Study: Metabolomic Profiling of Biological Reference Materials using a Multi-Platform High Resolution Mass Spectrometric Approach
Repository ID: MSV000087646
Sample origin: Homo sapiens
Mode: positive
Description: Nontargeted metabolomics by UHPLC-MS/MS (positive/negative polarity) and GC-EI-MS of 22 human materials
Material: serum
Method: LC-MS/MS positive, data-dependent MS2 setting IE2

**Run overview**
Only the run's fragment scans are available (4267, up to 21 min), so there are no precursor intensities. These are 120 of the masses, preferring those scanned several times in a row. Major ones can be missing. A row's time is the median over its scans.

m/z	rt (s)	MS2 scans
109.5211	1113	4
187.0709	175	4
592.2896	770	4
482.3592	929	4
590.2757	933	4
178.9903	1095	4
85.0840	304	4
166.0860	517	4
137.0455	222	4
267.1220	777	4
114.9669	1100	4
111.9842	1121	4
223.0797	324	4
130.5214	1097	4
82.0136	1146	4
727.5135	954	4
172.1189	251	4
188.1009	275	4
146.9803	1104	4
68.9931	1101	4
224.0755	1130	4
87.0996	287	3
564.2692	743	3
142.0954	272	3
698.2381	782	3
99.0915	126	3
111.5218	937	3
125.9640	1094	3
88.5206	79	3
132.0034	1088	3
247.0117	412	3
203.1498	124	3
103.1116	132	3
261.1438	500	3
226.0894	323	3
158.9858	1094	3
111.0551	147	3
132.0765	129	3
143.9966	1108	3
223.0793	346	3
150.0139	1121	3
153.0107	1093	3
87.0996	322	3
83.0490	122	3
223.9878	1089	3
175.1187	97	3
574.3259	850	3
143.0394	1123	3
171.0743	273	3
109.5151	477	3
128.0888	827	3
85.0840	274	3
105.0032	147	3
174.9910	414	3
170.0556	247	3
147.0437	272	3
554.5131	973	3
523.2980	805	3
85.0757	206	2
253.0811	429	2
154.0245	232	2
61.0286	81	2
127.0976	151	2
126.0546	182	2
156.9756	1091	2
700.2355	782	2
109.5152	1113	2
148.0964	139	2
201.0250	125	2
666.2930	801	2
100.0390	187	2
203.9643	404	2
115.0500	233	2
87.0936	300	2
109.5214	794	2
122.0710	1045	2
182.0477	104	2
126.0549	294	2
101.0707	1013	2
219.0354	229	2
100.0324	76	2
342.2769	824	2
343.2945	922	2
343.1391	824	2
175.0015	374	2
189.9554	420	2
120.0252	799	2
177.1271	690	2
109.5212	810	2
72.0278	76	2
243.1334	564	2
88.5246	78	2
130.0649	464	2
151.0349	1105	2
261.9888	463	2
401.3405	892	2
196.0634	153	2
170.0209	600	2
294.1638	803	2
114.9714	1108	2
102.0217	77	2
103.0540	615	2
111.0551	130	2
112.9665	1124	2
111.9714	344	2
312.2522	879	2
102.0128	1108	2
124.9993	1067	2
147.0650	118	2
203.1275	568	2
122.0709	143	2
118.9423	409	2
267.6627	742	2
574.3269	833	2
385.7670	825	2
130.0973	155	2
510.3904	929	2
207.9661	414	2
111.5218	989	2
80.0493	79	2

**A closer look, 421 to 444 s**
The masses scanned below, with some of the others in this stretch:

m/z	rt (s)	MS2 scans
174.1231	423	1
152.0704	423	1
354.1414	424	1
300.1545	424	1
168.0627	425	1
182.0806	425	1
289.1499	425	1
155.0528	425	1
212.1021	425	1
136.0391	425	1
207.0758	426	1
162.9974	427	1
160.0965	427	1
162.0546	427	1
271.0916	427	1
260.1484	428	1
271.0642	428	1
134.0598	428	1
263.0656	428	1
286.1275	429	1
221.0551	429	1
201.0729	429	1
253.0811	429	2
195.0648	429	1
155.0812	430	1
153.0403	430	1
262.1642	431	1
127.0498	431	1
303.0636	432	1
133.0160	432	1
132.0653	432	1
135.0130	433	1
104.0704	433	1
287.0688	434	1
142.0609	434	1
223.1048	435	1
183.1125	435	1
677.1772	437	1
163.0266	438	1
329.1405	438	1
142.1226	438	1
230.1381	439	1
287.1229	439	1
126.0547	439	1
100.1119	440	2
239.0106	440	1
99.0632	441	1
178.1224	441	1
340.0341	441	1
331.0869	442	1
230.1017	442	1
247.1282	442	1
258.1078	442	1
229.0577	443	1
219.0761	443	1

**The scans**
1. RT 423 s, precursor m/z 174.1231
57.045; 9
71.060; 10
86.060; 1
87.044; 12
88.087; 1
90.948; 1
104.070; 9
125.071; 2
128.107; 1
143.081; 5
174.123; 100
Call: Ion C7H16N3O2+, likely [M+H]+ of C7H15N3O2; structure open. Class: Carboxylic acids and derivatives.
Annotated peaks: 174.123 C7H16N3O2+ (precursor) | 143.081 C6H11N2O2+ | 125.071 C6H9N2O+ | 104.070 C4H10NO2+ | 88.087 C3H10N3+ | 87.044 C4H7O2+ | 86.060 C4H8NO+ | 71.060 C3H7N2+ | 57.045 C2H5N2+
Ranked candidates for C7H15N3O2 [M+H]+: CN=C(NC)NCCCC(=O)O (in silico) 21% | none of these 79%

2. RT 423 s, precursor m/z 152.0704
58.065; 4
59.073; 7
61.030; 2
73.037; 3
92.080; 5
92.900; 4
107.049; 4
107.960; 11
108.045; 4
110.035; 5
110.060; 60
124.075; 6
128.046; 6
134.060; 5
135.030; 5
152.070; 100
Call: Tentatively Acetaminophen, CC(=O)Nc1ccc(O)cc1 (C8H9NO2, [M+H]+).
Annotated peaks: 152.070 C8H10NO2+ (precursor) | 134.060 C8H8NO+ | 124.075 C7H10NO+ | 110.060 C6H8NO+ | 108.045 C6H6NO+ | 107.049 C7H7O+
Ranked candidates for C8H9NO2 [M+H]+: Acetaminophen, CC(=O)Nc1ccc(O)cc1 70% | none of these 30%

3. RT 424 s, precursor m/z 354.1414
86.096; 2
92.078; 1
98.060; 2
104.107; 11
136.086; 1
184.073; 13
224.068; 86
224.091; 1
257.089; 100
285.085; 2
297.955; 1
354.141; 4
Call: Tentative composition C17H21N3NaO4+. Another ion of the same compound would help confirm this.
Annotated peaks: 354.141 C17H21N3NaO4+ (precursor) | 257.089 C12H14N2NaO3+ | 224.068 C12H11NNaO2+ | 104.107 C5H14NO+

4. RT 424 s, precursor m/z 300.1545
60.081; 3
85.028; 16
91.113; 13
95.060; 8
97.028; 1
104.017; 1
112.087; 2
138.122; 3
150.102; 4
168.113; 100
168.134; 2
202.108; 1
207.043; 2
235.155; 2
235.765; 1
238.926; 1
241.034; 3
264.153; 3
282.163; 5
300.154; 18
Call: Ion C13H22N3O5+, likely [M+H]+ of C13H21N3O5; structure open.
Annotated peaks: 300.154 C13H22N3O5+ (precursor) | 168.113 C8H14N3O+ | 95.060 C5H7N2+ | 85.028 C4H5O2+
Ranked candidates for C13H21N3O5 [M+H]+: CCC(=O)NCCc1cn(C2OC(CO)C(O)C2O)cn1 35% | none of these 65%

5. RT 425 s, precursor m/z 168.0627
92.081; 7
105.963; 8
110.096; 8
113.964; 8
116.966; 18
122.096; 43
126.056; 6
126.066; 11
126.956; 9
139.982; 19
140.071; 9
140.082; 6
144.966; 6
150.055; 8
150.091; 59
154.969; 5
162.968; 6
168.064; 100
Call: The ion is C6H11NNaO3+. Another ion of the same compound would help confirm this.

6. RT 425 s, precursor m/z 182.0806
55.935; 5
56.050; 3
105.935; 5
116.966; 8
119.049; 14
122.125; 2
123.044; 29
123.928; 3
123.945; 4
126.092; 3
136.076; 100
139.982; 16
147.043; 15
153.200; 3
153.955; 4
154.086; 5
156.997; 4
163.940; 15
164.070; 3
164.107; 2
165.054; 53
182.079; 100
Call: Level 3: C9H11NO3 | [M+H]+ | Tyrosine or isomer | NC(Cc1ccc(O)cc1)C(=O)O. Belongs to Carboxylic acids and derivatives.
Annotated peaks: 182.079 C9H12NO3+ (precursor) | 165.054 C9H9O3+ | 147.043 C9H7O2+ | 136.076 C8H10NO+ | 123.044 C7H7O2+ | 119.049 C8H7O+

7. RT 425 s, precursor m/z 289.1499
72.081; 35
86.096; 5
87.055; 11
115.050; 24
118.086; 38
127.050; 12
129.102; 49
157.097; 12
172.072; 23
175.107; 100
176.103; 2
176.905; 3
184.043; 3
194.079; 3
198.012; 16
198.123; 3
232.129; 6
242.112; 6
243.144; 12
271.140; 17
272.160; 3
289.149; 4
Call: Ion C11H21N4O5+, likely [M+H]+ of C11H20N4O5; structure open. Class: Polypeptides.
Annotated peaks: 289.149 C11H21N4O5+ (precursor) | 271.140 C11H19N4O4+ | 243.144 C10H19N4O3+ | 242.112 C10H16N3O4+ | 232.129 C9H18N3O4+ | 175.107 C7H15N2O3+ | 172.072 C6H10N3O3+ | 157.097 C7H13N2O2+ | 129.102 C6H13N2O+ | 127.050 C5H7N2O2+ | 118.086 C5H12NO2+ | 115.050 C4H7N2O2+ | 87.055 C3H7N2O+ | 86.096 C5H12N+ | 72.081 C4H10N+
Ranked candidates for C11H20N4O5 [M+H]+: CC(C)C(NC(=O)CNC(=O)CNC(=O)CN)C(=O)O (in silico) 22% | none of these 78%

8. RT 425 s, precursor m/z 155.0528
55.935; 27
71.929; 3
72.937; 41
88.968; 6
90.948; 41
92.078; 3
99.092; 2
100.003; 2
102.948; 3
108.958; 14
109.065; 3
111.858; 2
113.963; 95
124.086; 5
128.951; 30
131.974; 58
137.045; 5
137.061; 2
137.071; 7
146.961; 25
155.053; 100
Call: Reads as inorganic or metal-containing ion.

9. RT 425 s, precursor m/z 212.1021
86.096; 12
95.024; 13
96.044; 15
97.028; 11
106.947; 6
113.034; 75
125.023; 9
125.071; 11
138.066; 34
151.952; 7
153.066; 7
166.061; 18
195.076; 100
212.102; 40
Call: Ion C9H14N3O3+, likely [M+H]+ of C9H13N3O3; structure open.
Annotated peaks: 212.102 C9H14N3O3+ (precursor) | 195.076 C9H11N2O3+ | 166.061 C7H8N3O2+ | 153.066 C7H9N2O2+ | 138.066 C6H8N3O+ | 125.071 C6H9N2O+ | 125.023 C6H5O3+ | 113.034 C4H5N2O2+ | 97.028 C5H5O2+ | 96.044 C5H6NO+ | 95.024 C4H3N2O+ | 86.096 C5H12N+

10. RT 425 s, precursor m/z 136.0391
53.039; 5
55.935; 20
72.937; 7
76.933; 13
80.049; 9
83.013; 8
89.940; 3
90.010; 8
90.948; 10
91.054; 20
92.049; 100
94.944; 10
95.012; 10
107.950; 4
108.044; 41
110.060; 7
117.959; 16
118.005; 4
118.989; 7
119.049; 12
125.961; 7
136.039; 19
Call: The ion is C7H6NO2+.
Annotated peaks: 136.039 C7H6NO2+ (precursor) | 108.044 C6H6NO+ | 95.012 C5H3O2+ | 92.049 C6H6N+ | 83.013 C4H3O2+ | 80.049 C5H6N+ | 53.039 C4H5+
Ranked candidates for C7H5NO2 [M+H]+: 1H-pyrano[3,2-b]pyrrol-5-one, O=c1ccc2[nH]ccc2o1 13% | 2H-pyrano[3,4-c]pyrrol-4-one, O=c1occc2c[nH]cc12 7% | O=c1ccc2c[nH]cc2o1 (in silico) 6% | 1H-pyrano[4,3-b]pyrrol-4-one, O=c1occc2[nH]ccc12 5% | none of these 69%

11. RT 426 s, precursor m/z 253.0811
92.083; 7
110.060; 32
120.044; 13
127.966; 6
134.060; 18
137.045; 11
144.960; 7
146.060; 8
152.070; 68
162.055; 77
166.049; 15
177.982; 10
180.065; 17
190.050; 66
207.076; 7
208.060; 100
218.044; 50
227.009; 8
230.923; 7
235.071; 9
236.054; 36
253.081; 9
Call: Tentatively 5-Hydroxy-N-formylkynurenine, NC(CC(=O)c1cc(O)ccc1NC=O)C(=O)O (C11H12N2O5, [M+H]+). Class: Organooxygen compounds.
Annotated peaks: 253.081 C11H13N2O5+ (precursor) | 236.054 C11H10NO5+ | 235.071 C11H11N2O4+ | 218.044 C11H8NO4+ | 208.060 C10H10NO4+ | 207.076 C10H11N2O3+ | 190.050 C10H8NO3+ | 180.065 C9H10NO3+ | 166.049 C8H8NO3+ | 162.055 C9H8NO2+ | 152.070 C8H10NO2+ | 146.060 C9H8NO+ | 134.060 C8H8NO+ | 120.044 C7H6NO+ | 110.060 C6H8NO+
Ranked candidates for C11H12N2O5 [M+H]+: 5-Hydroxy-N-formylkynurenine, NC(CC(=O)c1cc(O)ccc1NC=O)C(=O)O 67% | 4-(2-amino-5-hydroxyphenyl)-2-formamido-4-oxobutanoic acid, Nc1ccc(O)cc1C(=O)CC(NC=O)C(=O)O 5% | none of these 28%

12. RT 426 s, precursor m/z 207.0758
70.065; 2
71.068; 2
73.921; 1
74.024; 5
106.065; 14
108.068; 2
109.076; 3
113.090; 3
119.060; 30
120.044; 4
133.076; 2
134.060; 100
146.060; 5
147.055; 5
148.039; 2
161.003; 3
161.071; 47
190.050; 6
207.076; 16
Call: Ion C10H11N2O3+, likely [M+H]+ of C10H10N2O3; structure open.
Annotated peaks: 207.076 C10H11N2O3+ (precursor) | 190.050 C10H8NO3+ | 161.071 C9H9N2O+ | 147.055 C8H7N2O+ | 146.060 C9H8NO+ | 134.060 C8H8NO+ | 120.044 C7H6NO+ | 119.060 C7H7N2+ | 106.065 C7H8N+ | 74.024 C2H4NO2+
Ranked candidates for C10H10N2O3 [M+H]+: 2-amino-3-(2,1-benzoxazol-3-yl)propanoic acid, NC(Cc1onc2ccccc12)C(=O)O 50% | none of these 50%

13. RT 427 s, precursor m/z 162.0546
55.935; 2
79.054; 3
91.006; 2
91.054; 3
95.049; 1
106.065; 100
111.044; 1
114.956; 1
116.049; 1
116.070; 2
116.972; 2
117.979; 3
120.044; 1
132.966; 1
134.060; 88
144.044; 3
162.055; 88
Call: The ion is C9H8NO2+.
Annotated peaks: 162.055 C9H8NO2+ (precursor) | 134.060 C8H8NO+ | 106.065 C7H8N+

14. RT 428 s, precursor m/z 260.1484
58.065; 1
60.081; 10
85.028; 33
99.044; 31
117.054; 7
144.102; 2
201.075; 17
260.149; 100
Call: acylcarnitine; CAR 5:1;O; C12H21NO5; [M+H]+.
Annotated peaks: 260.149 C12H22NO5+ (precursor) | 201.075 C9H13O5+ | 144.102 C7H14NO2+ | 117.054 C5H9O3+ | 99.044 C5H7O2+ | 85.028 C4H5O2+ | 60.081 C3H10N+

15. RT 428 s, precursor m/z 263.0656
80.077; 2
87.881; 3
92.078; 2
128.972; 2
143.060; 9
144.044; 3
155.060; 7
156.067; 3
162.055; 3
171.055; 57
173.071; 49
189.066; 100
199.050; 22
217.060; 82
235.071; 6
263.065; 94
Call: Ion C12H11N2O5+, likely [M+H]+ of C12H10N2O5; structure open.
Annotated peaks: 263.065 C12H11N2O5+ (precursor) | 235.071 C11H11N2O4+ | 217.060 C11H9N2O3+ | 199.050 C11H7N2O2+ | 189.066 C10H9N2O2+ | 173.071 C10H9N2O+ | 171.055 C10H7N2O+ | 155.060 C10H7N2+ | 143.060 C9H7N2+

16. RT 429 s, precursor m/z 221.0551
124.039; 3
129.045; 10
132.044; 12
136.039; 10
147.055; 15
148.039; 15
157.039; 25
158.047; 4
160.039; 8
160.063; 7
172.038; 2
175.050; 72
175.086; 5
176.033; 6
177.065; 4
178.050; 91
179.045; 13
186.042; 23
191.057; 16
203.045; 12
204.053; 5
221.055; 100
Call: Ion C10H9N2O4+, likely [M+H]+ of C10H8N2O4; structure open.
Annotated peaks: 221.055 C10H9N2O4+ (precursor) | 203.045 C10H7N2O3+ | 186.042 C10H6N2O2+• | 179.045 C8H7N2O3+ | 178.050 C9H8NO3+ | 177.065 C9H9N2O2+ | 176.033 C9H6NO3+ | 175.050 C9H7N2O2+ | 160.039 C9H6NO2+ | 157.039 C9H5N2O+ | 148.039 C8H6NO2+ | 147.055 C8H7N2O+ | 136.039 C7H6NO2+ | 132.044 C8H6NO+ | 129.045 C8H5N2+
Ranked candidates for C10H8N2O4 [M+H]+: ON=Cc1ccc(-c2ccc(C=NO)o2)o1 8% | N,8-dihydroxy-4-oxo-1H-quinoline-2-carboxamide, O=C(NO)c1cc(=O)c2cccc(O)c2[nH]1 3% | none of these 89%

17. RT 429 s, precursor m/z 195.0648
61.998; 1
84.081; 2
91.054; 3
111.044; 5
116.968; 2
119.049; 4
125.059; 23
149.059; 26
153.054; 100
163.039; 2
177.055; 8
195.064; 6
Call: The ion is C10H11O4+.
Annotated peaks: 195.064 C10H11O4+ (precursor) | 177.055 C10H9O3+ | 153.054 C8H9O3+ | 149.059 C9H9O2+ | 125.059 C7H9O2+ | 119.049 C8H7O+ | 111.044 C6H7O2+

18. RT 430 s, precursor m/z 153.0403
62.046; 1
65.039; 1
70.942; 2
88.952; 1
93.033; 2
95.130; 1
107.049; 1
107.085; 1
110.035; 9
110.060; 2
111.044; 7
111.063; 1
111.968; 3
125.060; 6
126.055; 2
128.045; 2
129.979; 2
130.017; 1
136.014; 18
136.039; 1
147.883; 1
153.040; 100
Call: Ion C5H5N4O2+, likely [M+H]+ of C5H4N4O2; structure open.
Annotated peaks: 153.040 C5H5N4O2+ (precursor) | 110.035 C4H4N3O+
Ranked candidates for C5H4N4O2 [M+H]+: Oxypurinol, O=c1nc2[nH][nH]cc-2c(=O)[nH]1 39% | none of these 61%

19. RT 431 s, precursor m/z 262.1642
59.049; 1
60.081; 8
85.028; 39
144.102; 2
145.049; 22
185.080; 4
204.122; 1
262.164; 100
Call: CAR 5:0;O, C12H23NO5, [M+H]+; acylcarnitine by its class-specific fragments.
Annotated peaks: 262.164 C12H24NO5+ (precursor) | 185.080 C9H13O4+ | 145.049 C6H9O4+ | 144.102 C7H14NO2+ | 85.028 C4H5O2+ | 60.081 C3H10N+

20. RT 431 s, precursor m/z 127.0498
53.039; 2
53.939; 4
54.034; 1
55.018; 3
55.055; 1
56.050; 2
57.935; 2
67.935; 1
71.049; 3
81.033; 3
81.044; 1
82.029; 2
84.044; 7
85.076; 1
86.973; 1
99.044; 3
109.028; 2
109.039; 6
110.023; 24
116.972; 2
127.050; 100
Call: [M+H]+ of C5H6N2O2. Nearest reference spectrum Thymine, Cc1cnc(O)nc1O; the fit is partial, so an isomer is as likely. Belongs to Organoheterocyclic compounds / Diazines.
Annotated peaks: 127.050 C5H7N2O2+ (precursor) | 110.023 C5H4NO2+ | 109.039 C5H5N2O+ | 84.044 C4H6NO+ | 82.029 C4H4NO+ | 81.044 C4H5N2+ | 56.050 C3H6N+ | 54.034 C3H4N+

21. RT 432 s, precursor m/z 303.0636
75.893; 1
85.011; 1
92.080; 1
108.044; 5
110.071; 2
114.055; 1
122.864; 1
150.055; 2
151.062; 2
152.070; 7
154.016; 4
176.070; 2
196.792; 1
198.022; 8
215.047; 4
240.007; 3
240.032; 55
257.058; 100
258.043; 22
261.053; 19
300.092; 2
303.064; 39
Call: Ion C11H15N2O6S+, likely [M+H]+ of C11H14N2O6S; structure open. Class: Carboxylic acids and derivatives.
Annotated peaks: 303.064 C11H15N2O6S+ (precursor) | 261.053 C9H13N2O5S+ | 258.043 C10H12NO5S+ | 257.058 C10H13N2O4S+ | 240.032 C10H10NO4S+ | 198.022 C8H8NO3S+ | 154.016 C3H8NO4S+ | 152.070 C8H10NO2+ | 108.044 C6H6NO+
Ranked candidates for C11H14N2O6S [M+H]+: CC(=O)Nc1ccc(O)c(S(=O)(=O)CC(N)C(=O)O)c1 (in silico) 16% | none of these 84%

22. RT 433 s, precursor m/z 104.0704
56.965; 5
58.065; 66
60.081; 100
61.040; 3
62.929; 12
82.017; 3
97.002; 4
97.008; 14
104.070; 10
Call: Ion C4H10NO2+, likely [M+H]+ of C4H9NO2; structure open.
Annotated peaks: 104.070 C4H10NO2+ (precursor) | 60.081 C3H10N+ | 58.065 C3H8N+

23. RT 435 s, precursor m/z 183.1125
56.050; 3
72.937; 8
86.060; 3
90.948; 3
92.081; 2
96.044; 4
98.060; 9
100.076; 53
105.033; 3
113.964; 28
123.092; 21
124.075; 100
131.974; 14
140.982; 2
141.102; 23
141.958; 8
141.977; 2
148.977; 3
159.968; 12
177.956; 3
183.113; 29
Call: The ion is C9H15N2O2+.
Annotated peaks: 183.113 C9H15N2O2+ (precursor) | 141.102 C7H13N2O+ | 124.075 C7H10NO+ | 123.092 C7H11N2+ | 100.076 C5H10NO+ | 98.060 C5H8NO+
Ranked candidates for C9H14N2O2 [M+H]+: CC(=O)NCCCN1CC=CC1=O (in silico) 9% | CC#CC(=O)NCCCNC(C)=O (in silico) 4% | none of these 87%

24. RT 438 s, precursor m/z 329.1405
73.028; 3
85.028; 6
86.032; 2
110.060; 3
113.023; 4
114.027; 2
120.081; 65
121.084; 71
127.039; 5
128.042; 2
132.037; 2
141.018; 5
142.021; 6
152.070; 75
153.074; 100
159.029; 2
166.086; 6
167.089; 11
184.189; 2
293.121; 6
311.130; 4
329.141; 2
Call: Tentative composition C15H22NO7+. The selected precursor is its M+1 isotope peak.

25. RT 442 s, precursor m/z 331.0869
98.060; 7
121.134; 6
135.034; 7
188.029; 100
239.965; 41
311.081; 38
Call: Losses from the precursor: HF to 311.081. Low-mass fragments fit 98.060 C5H8NO+.

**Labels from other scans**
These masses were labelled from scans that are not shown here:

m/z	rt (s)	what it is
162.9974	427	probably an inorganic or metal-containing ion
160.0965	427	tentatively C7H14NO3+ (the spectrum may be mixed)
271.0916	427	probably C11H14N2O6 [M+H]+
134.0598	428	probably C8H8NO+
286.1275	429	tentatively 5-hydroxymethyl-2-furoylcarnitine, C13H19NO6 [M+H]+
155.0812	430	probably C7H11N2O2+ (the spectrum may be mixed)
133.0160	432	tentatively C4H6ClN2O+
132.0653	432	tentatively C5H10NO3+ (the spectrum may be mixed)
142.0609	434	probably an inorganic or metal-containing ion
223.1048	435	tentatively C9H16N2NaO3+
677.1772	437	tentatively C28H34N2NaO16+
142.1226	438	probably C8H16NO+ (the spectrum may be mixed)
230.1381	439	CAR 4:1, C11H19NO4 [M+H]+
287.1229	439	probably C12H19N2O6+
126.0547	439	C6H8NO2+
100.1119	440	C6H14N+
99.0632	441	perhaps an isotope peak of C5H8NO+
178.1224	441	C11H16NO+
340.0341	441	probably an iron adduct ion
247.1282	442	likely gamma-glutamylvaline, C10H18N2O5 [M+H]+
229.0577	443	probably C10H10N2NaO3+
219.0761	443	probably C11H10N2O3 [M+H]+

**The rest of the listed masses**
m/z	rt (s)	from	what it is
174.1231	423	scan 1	probably C7H15N3O2 [M+H]+
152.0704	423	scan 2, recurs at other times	tentatively Acetaminophen, C8H9NO2 [M+H]+ (perhaps background, or a peak's tail)
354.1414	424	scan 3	tentatively C17H21N3NaO4+
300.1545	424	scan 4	probably C13H21N3O5 [M+H]+
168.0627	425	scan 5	probably C6H11NNaO3+
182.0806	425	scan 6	tentatively Tyrosine or an isomer, C9H11NO3 [M+H]+
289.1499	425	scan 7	probably C11H20N4O5 [M+H]+
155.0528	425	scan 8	probably an inorganic or metal-containing ion
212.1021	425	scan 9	probably C9H13N3O3 [M+H]+
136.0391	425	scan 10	C7H6NO2+
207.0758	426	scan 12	probably C10H10N2O3 [M+H]+
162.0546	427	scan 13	C9H8NO2+
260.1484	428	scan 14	CAR 5:1;O, C12H21NO5 [M+H]+
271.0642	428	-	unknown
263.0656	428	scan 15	probably C12H10N2O5 [M+H]+
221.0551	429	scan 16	probably C10H8N2O4 [M+H]+
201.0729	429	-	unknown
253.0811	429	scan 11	tentatively 5-Hydroxy-N-formylkynurenine, C11H12N2O5 [M+H]+
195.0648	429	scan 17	C10H11O4+
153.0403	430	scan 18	probably C5H4N4O2 [M+H]+
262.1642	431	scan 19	CAR 5:0;O, C12H23NO5 [M+H]+
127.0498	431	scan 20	tentatively Thymine or an isomer, C5H6N2O2 [M+H]+
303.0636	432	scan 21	probably C11H14N2O6S [M+H]+
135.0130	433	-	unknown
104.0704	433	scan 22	probably C4H9NO2 [M+H]+
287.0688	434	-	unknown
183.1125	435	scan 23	C9H15N2O2+
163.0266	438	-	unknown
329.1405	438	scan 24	perhaps an isotope peak of C15H22NO7+
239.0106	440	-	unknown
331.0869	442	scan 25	unknown
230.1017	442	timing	probably [M+H-NH3]+ of the molecule that gives 247.1282 (likely gamma-glutamylvaline)
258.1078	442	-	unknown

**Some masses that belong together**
- At 442 s, 2 masses probably come from one molecule, likely gamma-glutamylvaline (C10H18N2O5): 247.1282 [M+H]+ and 230.1017 [M+H-NH3]+.